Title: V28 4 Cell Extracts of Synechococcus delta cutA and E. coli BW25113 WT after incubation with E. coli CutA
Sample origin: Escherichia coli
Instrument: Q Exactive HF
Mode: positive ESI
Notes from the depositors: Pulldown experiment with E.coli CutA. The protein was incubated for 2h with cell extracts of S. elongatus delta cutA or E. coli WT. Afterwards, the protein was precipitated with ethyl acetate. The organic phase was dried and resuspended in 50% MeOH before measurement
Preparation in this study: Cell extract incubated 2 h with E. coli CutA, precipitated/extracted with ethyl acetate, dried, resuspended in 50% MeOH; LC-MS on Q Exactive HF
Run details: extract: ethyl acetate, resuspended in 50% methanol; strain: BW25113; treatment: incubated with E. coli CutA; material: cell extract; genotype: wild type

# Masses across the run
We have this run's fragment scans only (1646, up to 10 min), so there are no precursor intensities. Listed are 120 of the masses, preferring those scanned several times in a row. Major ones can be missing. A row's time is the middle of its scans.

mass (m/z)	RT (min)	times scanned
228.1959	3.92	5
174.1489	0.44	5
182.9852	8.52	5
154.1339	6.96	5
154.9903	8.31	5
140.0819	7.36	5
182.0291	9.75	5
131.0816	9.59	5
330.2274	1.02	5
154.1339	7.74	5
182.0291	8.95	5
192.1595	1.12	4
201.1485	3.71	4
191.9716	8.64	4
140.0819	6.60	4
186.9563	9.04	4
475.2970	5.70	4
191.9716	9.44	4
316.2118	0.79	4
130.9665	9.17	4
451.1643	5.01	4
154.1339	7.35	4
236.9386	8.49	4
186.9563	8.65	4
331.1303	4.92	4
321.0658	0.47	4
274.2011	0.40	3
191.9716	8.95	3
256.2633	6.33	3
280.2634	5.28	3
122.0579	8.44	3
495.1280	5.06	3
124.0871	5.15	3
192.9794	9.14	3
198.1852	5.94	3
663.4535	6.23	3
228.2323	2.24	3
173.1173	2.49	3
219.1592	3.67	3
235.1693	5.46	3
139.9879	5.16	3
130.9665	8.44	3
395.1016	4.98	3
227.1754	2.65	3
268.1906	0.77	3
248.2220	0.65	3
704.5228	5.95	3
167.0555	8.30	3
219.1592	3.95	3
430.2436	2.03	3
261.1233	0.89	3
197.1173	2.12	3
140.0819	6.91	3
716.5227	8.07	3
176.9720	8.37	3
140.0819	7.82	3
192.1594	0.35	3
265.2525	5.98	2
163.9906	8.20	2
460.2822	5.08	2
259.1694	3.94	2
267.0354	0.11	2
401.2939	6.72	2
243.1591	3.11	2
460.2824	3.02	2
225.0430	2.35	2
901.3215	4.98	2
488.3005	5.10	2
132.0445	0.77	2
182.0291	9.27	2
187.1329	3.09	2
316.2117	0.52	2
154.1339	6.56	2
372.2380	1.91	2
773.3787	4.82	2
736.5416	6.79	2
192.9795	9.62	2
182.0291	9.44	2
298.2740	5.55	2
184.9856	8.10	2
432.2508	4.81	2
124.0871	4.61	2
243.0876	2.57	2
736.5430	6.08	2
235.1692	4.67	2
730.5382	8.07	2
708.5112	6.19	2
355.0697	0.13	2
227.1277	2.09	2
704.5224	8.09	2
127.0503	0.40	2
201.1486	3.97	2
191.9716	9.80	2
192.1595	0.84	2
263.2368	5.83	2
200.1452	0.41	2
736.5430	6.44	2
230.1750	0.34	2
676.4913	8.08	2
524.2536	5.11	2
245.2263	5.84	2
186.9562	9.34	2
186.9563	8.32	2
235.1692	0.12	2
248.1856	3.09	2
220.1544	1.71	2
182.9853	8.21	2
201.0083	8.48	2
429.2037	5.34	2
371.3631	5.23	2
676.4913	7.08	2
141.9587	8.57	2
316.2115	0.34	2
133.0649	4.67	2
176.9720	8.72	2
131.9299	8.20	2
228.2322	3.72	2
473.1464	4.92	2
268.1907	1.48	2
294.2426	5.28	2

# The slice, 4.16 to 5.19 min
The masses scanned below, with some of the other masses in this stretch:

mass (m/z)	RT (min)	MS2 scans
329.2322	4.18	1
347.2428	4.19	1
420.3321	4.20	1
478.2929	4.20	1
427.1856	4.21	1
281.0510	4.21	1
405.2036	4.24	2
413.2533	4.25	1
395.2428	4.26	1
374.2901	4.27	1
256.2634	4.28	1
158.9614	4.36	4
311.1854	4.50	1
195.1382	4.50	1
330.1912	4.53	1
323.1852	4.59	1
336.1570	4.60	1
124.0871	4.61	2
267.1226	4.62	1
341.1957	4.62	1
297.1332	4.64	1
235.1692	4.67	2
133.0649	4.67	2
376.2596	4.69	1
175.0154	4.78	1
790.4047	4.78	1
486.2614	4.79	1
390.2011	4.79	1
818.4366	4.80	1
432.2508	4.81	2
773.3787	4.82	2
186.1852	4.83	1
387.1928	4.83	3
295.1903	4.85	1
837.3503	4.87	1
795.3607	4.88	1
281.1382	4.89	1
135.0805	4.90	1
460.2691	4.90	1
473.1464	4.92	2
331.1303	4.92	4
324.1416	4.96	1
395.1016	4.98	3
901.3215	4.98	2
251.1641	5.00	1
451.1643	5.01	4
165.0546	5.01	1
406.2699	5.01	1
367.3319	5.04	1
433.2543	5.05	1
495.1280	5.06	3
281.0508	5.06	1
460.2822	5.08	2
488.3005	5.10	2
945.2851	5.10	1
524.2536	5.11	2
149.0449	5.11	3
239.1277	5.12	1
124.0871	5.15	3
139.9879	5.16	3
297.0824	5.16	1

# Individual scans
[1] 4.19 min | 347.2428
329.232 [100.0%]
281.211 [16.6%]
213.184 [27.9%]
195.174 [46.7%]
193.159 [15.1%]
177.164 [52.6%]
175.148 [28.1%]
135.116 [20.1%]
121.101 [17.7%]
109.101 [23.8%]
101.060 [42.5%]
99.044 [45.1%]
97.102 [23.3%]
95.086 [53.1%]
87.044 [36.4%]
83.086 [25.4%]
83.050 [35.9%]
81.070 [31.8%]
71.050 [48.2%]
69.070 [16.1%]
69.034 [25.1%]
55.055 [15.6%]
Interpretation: Ion formula C18H35O6+; adduct and structure open.
Assigned peaks: 55.055 = C4H7+; 69.034 = C4H5O+; 69.070 = C5H9+; 71.050 = C4H7O+; 81.070 = C6H9+; 83.050 = C5H7O+; 83.086 = C6H11+; 87.044 = C4H7O2+; 95.086 = C7H11+; 97.102 = C7H13+; 99.044 = C5H7O2+; 101.060 = C5H9O2+; 109.101 = C8H13+; 121.101 = C9H13+; 135.116 = C10H15+; 175.148 = C13H19+; 177.164 = C13H21+; 195.174 = C13H23O+; 281.211 = C17H29O3+

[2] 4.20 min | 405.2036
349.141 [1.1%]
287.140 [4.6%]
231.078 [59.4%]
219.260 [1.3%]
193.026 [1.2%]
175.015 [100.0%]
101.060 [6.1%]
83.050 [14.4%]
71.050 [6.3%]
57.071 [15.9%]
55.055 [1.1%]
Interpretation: Low-mass fragments fit 101.060 C5H9O2+, 83.050 C5H7O+, 71.050 C4H7O+. Formula candidates: C24H30NaO4+ 0.25. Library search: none.

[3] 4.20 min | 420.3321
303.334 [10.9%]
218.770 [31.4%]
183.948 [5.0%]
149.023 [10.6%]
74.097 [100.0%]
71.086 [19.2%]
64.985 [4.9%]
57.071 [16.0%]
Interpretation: Best ion formula, uncertain: C22H46NO6+.
Assigned peaks: 57.071 = C4H9+; 71.086 = C5H11+; 74.097 = C4H12N+

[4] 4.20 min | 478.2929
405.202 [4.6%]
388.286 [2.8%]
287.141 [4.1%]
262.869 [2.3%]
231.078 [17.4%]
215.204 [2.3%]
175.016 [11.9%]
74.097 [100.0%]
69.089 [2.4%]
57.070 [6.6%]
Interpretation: Formula candidates: C23H45NO7P+ 0.64. If right, neutral C23H44NO7P, [M+H]+. Assuming C23H45NO7P+: fragments: 287.141 C14H24O4P+, 231.078 C10H16O4P+, 175.016 C6H8O4P+, 74.097 C4H12N+, 57.070 C4H9+. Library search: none.

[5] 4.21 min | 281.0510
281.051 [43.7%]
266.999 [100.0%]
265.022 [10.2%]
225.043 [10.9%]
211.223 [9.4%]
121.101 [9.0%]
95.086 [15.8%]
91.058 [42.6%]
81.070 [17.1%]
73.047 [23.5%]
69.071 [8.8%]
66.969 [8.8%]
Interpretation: Likely siloxane background ion.

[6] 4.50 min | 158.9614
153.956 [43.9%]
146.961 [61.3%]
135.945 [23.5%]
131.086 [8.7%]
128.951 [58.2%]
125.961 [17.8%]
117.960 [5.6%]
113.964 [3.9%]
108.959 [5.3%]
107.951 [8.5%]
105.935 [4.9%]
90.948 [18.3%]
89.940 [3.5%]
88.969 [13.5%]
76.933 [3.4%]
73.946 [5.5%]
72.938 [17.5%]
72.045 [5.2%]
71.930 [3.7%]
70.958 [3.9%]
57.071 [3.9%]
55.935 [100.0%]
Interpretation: Likely salt cluster ion.

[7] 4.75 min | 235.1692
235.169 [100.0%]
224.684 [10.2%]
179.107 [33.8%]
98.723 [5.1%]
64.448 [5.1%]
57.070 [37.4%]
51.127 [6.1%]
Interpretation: Tentatively 3,5-Ditert-butyl-4-hydroxybenzaldehyde, CC(C)(C)c1cc(C=O)cc(C(C)(C)C)c1O (C15H22O2, [M+H]+).
Assigned peaks: 57.070 = C4H9+; 179.107 = C11H15O2+ loss of C4H8; 235.169 = C15H23O2+ (precursor)
Possible structures for C15H22O2 [M+H]+ (probability): 0.67 3,5-Ditert-butyl-4-hydroxybenzaldehyde, CC(C)(C)c1cc(C=O)cc(C(C)(C)C)c1O; 0.06 3,5-Di-tert-butylsalicylaldehyde, CC(C)(C)c1cc(C=O)c(O)c(C(C)(C)C)c1; 0.27 other

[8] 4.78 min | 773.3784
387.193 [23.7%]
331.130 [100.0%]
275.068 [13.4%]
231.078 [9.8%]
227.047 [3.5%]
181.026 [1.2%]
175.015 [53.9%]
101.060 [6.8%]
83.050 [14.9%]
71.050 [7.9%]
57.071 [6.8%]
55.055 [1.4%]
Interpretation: Low-mass fragments fit 101.060 C5H9O2+, 83.050 C5H7O+, 71.050 C4H7O+. No formula scored well. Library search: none.

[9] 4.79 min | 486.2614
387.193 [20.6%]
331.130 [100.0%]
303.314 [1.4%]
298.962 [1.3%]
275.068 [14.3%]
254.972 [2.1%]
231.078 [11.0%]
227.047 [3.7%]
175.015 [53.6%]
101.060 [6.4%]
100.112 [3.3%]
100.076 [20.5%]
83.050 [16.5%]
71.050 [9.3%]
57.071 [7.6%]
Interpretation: Low-mass fragments fit 101.060 C5H9O2+, 100.076 C5H10NO+, 83.050 C5H7O+, 71.050 C4H7O+. No formula scored well. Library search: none.

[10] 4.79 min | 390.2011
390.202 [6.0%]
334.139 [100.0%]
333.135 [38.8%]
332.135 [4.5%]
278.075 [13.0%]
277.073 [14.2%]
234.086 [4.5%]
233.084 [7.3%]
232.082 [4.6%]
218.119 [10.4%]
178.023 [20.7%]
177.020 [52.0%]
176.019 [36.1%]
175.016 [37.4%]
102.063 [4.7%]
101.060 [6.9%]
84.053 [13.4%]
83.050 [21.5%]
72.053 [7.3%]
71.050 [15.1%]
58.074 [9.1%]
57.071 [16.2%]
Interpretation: Neutral losses: C4H8 to 334.139. Low-mass fragments fit 101.060 C5H9O2+, 83.050 C5H7O+, 71.050 C4H7O+. No formula scored well. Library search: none.

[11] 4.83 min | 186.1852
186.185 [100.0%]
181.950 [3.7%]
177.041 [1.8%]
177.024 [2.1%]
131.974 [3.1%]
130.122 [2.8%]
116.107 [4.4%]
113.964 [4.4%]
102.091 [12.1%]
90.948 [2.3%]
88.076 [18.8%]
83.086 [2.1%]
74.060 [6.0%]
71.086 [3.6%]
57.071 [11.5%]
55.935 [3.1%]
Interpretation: [M+H]+ of C11H23NO; probably undecanamide, CCCCCCCCCCC(N)=O or a near isomer. Likely class: Fatty Acyls.
Assigned peaks: 57.071 = C4H9+; 71.086 = C5H11+; 74.060 = C3H8NO+; 83.086 = C6H11+; 88.076 = C4H10NO+ loss of C7H14; 102.091 = C5H12NO+ loss of C6H12; 116.107 = C6H14NO+ loss of C5H10; 130.122 = C7H16NO+ loss of C4H8; 186.185 = C11H24NO+ (precursor)

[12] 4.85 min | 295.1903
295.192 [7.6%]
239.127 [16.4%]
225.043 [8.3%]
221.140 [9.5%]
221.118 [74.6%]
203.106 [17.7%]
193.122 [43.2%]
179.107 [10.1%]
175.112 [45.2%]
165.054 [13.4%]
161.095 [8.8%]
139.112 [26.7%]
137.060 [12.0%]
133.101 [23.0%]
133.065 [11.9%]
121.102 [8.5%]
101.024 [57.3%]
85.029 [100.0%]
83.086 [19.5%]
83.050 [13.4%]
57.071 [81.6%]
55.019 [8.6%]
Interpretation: Ion C17H27O4+, likely [M+H]+ of C17H26O4; structure open.
Assigned peaks: 55.019 = C3H3O+; 57.071 = C4H9+; 83.050 = C5H7O+; 83.086 = C6H11+; 85.029 = C4H5O2+; 101.024 = C4H5O3+; 121.102 = C9H13+; 133.065 = C9H9O+; 133.101 = C10H13+; 137.060 = C8H9O2+; 139.112 = C9H15O+; 165.054 = C9H9O3+; 175.112 = C12H15O+; 179.107 = C11H15O2+; 193.122 = C12H17O2+; 221.118 = C13H17O3+ loss of C4H10O; 295.192 = C17H27O4+ (precursor)

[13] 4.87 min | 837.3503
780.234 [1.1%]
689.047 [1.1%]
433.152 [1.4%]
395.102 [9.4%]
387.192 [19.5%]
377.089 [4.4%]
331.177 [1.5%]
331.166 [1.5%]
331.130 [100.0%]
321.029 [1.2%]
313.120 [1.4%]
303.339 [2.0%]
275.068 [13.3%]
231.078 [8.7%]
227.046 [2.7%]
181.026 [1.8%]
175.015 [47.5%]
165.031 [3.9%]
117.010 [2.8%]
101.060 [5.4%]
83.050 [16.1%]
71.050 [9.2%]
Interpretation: Low-mass fragments fit 101.060 C5H9O2+, 83.050 C5H7O+, 71.050 C4H7O+. No formula scored well. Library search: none.

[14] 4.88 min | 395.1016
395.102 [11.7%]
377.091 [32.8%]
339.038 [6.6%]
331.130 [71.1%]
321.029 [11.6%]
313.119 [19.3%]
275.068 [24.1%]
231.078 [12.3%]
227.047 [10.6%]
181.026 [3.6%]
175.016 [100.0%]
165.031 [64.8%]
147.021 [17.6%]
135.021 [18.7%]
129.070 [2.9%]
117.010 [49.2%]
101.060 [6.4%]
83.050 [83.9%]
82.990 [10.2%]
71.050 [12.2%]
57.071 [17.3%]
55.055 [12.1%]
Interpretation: Neutral losses: H2O to 377.091. Low-mass fragments fit 101.060 C5H9O2+, 83.050 C5H7O+, 71.050 C4H7O+. No formula scored well. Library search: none.

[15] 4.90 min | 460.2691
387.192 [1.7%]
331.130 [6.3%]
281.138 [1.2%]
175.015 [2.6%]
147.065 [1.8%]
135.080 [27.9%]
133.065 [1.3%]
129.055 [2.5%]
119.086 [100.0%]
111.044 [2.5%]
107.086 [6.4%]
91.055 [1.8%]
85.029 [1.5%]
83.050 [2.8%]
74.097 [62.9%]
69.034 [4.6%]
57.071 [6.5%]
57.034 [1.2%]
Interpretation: Formula candidates: C26H38NO6+ 0.86. Assuming C26H38NO6+: fragments: 135.080 C9H11O+, 119.086 C9H11+, 107.086 C8H11+, 74.097 C4H12N+, 69.034 C4H5O+, 57.071 C4H9+. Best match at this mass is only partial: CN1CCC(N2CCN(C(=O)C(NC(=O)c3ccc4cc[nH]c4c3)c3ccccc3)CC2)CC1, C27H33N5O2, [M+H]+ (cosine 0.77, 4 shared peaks).

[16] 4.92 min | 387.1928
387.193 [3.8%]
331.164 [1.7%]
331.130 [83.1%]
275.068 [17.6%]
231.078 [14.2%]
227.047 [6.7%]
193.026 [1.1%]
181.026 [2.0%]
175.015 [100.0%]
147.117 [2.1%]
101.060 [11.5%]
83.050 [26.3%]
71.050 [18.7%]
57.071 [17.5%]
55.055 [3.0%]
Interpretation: Best ion formula, uncertain: C21H27N2O5+.
Assigned peaks: 57.071 = C4H9+; 71.050 = C4H7O+; 83.050 = C5H7O+; 101.060 = C5H9O2+; 227.047 = C12H7N2O3+; 231.078 = C12H11N2O3+; 275.068 = C13H11N2O5+; 331.130 = C17H19N2O5+ loss of C4H8; 387.193 = C21H27N2O5+ (precursor)

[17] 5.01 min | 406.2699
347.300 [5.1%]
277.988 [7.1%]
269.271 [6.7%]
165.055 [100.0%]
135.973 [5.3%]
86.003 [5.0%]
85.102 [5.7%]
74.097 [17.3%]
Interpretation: Best ion formula, uncertain: C22H36N3O4+.
Assigned peaks: 74.097 = C4H12N+; 85.102 = C6H13+; 165.055 = C9H9O3+

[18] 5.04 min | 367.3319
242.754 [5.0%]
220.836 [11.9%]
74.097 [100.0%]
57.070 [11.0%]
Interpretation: Best ion formula, uncertain: C22H43N2O2+.
Assigned peaks: 57.070 = C4H9+; 74.097 = C4H12N+

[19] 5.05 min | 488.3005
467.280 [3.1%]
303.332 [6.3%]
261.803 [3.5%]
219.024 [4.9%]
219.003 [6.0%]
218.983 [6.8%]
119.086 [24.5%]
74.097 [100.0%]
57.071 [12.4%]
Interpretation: Low-mass fragments fit 119.086 C9H11+, 74.097 C4H12N+. Formula candidates: C28H42NO6+ 0.48. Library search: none.

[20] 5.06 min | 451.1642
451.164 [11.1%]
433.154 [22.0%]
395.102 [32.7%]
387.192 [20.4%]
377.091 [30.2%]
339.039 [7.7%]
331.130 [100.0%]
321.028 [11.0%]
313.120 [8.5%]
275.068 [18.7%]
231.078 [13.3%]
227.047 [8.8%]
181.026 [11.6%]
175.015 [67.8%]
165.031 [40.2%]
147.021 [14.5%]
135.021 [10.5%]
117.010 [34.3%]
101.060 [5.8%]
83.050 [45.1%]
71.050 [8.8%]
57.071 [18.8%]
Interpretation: Best ion formula, uncertain: C19H33O8P2+.
Assigned peaks: 57.071 = C4H9+; 71.050 = C4H7O+; 83.050 = C5H7O+; 101.060 = C5H9O2+; 135.021 = C4H8O3P+; 147.021 = C5H8O3P+; 165.031 = C5H10O4P+; 175.015 = C6H8O4P+; 181.026 = C5H10O5P+; 227.047 = C10H12O4P+; 231.078 = C10H16O4P+; 451.164 = C19H33O8P2+ (precursor)

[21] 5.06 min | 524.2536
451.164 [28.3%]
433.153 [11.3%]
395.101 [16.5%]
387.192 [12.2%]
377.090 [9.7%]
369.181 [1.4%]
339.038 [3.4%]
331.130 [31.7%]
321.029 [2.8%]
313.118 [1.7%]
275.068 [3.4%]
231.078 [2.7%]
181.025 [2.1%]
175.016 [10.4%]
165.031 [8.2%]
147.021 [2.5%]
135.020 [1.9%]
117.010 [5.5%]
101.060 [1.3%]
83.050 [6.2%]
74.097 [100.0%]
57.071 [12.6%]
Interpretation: Low-mass fragments fit 83.050 C5H7O+, 74.097 C4H12N+. No formula scored well. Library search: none.

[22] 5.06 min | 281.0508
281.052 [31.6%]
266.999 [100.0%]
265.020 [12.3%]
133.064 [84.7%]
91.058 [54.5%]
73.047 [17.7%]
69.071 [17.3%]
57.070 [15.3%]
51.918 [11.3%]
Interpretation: Likely siloxane background ion.

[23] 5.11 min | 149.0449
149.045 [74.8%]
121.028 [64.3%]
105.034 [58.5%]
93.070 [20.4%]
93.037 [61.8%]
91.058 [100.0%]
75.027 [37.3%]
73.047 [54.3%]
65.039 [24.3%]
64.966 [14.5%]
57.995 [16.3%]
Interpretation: No formula scored well. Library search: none.

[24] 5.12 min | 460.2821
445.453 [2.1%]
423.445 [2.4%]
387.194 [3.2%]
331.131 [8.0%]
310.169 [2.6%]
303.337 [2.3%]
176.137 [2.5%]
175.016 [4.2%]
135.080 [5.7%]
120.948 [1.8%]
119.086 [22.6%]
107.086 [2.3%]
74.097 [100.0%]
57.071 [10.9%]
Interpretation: Formula candidates: C23H43NO6P+ 0.68. If right, neutral C23H42NO6P, [M+H]+. Assuming C23H43NO6P+: fragments: 331.131 C15H24O6P+, 175.016 C6H8O4P+, 135.080 C9H11O+, 119.086 C9H11+, 74.097 C4H12N+, 57.071 C4H9+. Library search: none.

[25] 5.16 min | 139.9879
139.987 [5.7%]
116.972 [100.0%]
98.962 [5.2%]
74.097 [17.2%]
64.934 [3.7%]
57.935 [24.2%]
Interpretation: Likely inorganic or metal-containing ion.

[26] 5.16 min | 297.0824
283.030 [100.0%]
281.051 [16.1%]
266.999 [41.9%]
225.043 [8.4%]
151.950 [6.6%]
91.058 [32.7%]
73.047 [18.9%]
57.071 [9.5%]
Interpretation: Likely iron adduct ion: FeC10H25O4S+.

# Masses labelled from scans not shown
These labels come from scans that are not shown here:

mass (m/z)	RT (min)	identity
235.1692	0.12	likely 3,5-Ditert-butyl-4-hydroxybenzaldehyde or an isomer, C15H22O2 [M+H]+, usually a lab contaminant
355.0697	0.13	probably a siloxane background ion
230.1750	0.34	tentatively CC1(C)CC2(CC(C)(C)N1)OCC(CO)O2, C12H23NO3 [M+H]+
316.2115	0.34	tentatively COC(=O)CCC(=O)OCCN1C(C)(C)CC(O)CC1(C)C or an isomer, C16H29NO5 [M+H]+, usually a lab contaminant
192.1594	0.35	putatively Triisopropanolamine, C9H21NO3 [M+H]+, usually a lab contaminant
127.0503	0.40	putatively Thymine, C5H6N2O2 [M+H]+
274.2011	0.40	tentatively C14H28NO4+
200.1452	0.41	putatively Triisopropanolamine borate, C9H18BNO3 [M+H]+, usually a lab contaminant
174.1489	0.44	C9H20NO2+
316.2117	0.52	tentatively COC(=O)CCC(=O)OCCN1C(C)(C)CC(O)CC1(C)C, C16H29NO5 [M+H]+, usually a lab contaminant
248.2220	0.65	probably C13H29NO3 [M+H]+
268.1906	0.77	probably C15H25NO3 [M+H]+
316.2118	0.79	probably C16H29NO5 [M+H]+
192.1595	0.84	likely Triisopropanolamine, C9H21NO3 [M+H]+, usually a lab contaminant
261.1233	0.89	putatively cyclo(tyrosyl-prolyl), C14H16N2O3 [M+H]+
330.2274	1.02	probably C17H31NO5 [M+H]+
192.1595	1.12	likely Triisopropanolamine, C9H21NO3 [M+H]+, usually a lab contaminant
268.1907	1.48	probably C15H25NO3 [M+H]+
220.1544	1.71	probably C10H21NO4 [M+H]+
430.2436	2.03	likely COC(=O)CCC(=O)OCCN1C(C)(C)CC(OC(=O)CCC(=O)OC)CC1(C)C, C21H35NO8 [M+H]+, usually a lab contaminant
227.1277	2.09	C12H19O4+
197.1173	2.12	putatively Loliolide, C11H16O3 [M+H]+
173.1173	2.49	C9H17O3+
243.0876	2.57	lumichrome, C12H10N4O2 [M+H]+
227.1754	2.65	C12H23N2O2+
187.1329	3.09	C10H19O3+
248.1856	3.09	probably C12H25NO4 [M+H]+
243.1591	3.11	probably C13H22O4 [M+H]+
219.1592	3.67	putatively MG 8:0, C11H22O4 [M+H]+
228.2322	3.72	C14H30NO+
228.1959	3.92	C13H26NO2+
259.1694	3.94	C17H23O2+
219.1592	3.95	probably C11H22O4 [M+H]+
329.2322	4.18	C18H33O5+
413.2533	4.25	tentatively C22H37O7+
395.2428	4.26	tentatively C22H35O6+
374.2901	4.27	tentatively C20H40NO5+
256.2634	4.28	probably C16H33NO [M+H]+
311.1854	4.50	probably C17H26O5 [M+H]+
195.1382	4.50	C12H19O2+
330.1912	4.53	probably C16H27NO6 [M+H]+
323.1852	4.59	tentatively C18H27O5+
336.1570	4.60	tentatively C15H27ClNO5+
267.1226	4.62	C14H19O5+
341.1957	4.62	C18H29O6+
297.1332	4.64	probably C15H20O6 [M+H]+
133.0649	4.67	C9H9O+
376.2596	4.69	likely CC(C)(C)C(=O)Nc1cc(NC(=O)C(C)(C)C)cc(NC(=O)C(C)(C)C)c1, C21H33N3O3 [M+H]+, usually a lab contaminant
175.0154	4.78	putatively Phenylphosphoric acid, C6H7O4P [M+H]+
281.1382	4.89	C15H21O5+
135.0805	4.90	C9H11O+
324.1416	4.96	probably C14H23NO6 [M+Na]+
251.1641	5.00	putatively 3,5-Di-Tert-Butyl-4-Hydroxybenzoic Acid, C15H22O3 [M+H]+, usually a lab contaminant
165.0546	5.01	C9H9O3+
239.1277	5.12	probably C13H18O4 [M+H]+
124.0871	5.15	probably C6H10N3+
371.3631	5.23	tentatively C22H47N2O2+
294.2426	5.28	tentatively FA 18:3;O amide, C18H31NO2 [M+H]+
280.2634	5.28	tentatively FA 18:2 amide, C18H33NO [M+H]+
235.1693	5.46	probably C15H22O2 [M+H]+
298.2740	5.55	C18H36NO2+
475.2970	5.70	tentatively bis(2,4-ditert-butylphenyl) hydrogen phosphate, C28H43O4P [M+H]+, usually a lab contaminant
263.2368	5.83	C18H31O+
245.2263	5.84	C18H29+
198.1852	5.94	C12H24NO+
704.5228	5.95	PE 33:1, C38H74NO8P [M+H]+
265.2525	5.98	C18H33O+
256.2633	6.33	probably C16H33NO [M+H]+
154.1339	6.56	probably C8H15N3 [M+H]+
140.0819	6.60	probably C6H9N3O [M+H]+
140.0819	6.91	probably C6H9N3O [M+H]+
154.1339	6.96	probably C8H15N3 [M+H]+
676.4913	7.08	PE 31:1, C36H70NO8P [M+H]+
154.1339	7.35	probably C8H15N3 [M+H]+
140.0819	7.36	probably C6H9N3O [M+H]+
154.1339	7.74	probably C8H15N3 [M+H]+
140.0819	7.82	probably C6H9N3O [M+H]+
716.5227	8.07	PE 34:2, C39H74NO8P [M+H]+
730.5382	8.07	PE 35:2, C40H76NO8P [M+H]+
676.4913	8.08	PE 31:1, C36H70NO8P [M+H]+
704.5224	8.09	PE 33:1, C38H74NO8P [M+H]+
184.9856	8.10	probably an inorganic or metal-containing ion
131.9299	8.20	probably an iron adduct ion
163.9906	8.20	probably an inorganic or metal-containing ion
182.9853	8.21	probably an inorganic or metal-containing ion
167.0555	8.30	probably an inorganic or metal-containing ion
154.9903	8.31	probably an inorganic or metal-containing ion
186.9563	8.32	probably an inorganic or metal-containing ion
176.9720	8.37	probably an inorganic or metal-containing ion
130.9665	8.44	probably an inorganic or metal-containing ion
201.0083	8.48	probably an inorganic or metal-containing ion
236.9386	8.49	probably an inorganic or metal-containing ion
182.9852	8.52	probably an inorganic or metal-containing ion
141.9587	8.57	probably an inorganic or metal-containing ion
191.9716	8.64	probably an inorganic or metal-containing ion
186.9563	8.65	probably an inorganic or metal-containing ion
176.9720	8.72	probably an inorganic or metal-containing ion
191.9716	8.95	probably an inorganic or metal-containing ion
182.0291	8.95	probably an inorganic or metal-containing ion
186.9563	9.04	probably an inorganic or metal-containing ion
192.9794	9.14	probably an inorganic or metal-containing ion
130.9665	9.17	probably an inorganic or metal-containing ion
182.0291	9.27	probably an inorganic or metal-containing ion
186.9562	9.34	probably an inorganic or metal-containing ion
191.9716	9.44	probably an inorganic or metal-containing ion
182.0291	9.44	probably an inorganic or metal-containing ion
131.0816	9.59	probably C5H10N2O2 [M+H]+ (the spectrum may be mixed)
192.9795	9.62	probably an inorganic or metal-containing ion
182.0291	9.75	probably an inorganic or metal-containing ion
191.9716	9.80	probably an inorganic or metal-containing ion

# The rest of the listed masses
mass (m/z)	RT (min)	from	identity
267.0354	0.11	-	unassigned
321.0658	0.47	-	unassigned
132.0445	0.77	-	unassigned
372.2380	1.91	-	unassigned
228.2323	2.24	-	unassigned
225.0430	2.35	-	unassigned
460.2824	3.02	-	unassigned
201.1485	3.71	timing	probably [M+H-H2O]+ of the molecule that gives 219.1592 (putatively MG 8:0)
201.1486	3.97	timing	probably [M+H-H2O]+ of the molecule that gives 219.1592 (C11H22O4)
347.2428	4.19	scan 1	C18H35O6+
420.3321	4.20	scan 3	tentatively C22H46NO6+
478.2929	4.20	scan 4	unassigned
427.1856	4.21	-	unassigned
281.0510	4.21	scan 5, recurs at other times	probably a siloxane background ion (perhaps background, or a peak's tail)
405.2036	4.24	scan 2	unassigned
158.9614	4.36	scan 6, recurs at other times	probably a salt cluster ion (perhaps background, or a peak's tail)
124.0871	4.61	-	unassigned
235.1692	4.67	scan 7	tentatively 3,5-Ditert-butyl-4-hydroxybenzaldehyde, C15H22O2 [M+H]+, usually a lab contaminant
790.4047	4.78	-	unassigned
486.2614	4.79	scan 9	unassigned
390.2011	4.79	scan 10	unassigned
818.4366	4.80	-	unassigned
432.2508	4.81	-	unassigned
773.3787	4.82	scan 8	unassigned
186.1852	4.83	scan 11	likely undecanamide or an isomer, C11H23NO [M+H]+
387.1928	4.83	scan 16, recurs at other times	tentatively C21H27N2O5+ (perhaps background, or a peak's tail)
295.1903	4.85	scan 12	probably C17H26O4 [M+H]+
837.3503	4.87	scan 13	unassigned
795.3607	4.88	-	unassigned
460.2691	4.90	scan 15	unassigned
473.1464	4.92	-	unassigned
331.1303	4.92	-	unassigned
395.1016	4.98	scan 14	unassigned
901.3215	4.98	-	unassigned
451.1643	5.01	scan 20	tentatively C19H33O8P2+
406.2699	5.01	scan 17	tentatively C22H36N3O4+
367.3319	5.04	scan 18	tentatively C22H43N2O2+
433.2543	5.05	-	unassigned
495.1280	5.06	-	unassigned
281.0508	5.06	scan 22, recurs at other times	probably a siloxane background ion (perhaps background, or a peak's tail)
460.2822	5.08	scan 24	unassigned
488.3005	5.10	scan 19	unassigned
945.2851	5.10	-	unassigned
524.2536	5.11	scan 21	unassigned
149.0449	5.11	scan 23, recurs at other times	unassigned (perhaps background, or a peak's tail)
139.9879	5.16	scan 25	probably an inorganic or metal-containing ion
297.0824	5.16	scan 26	probably an iron adduct ion
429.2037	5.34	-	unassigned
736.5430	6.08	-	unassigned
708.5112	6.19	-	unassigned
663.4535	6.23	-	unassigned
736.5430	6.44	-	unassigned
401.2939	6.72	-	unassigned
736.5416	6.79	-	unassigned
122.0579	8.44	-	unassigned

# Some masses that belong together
- At 3.67 min, 2 masses probably come from one molecule, putatively MG 8:0 (C11H22O4): 219.1592 [M+H]+ and 201.1485 [M+H-H2O]+.
- At 3.95 min, 2 masses probably come from one molecule, C11H22O4: 219.1592 [M+H]+ and 201.1486 [M+H-H2O]+.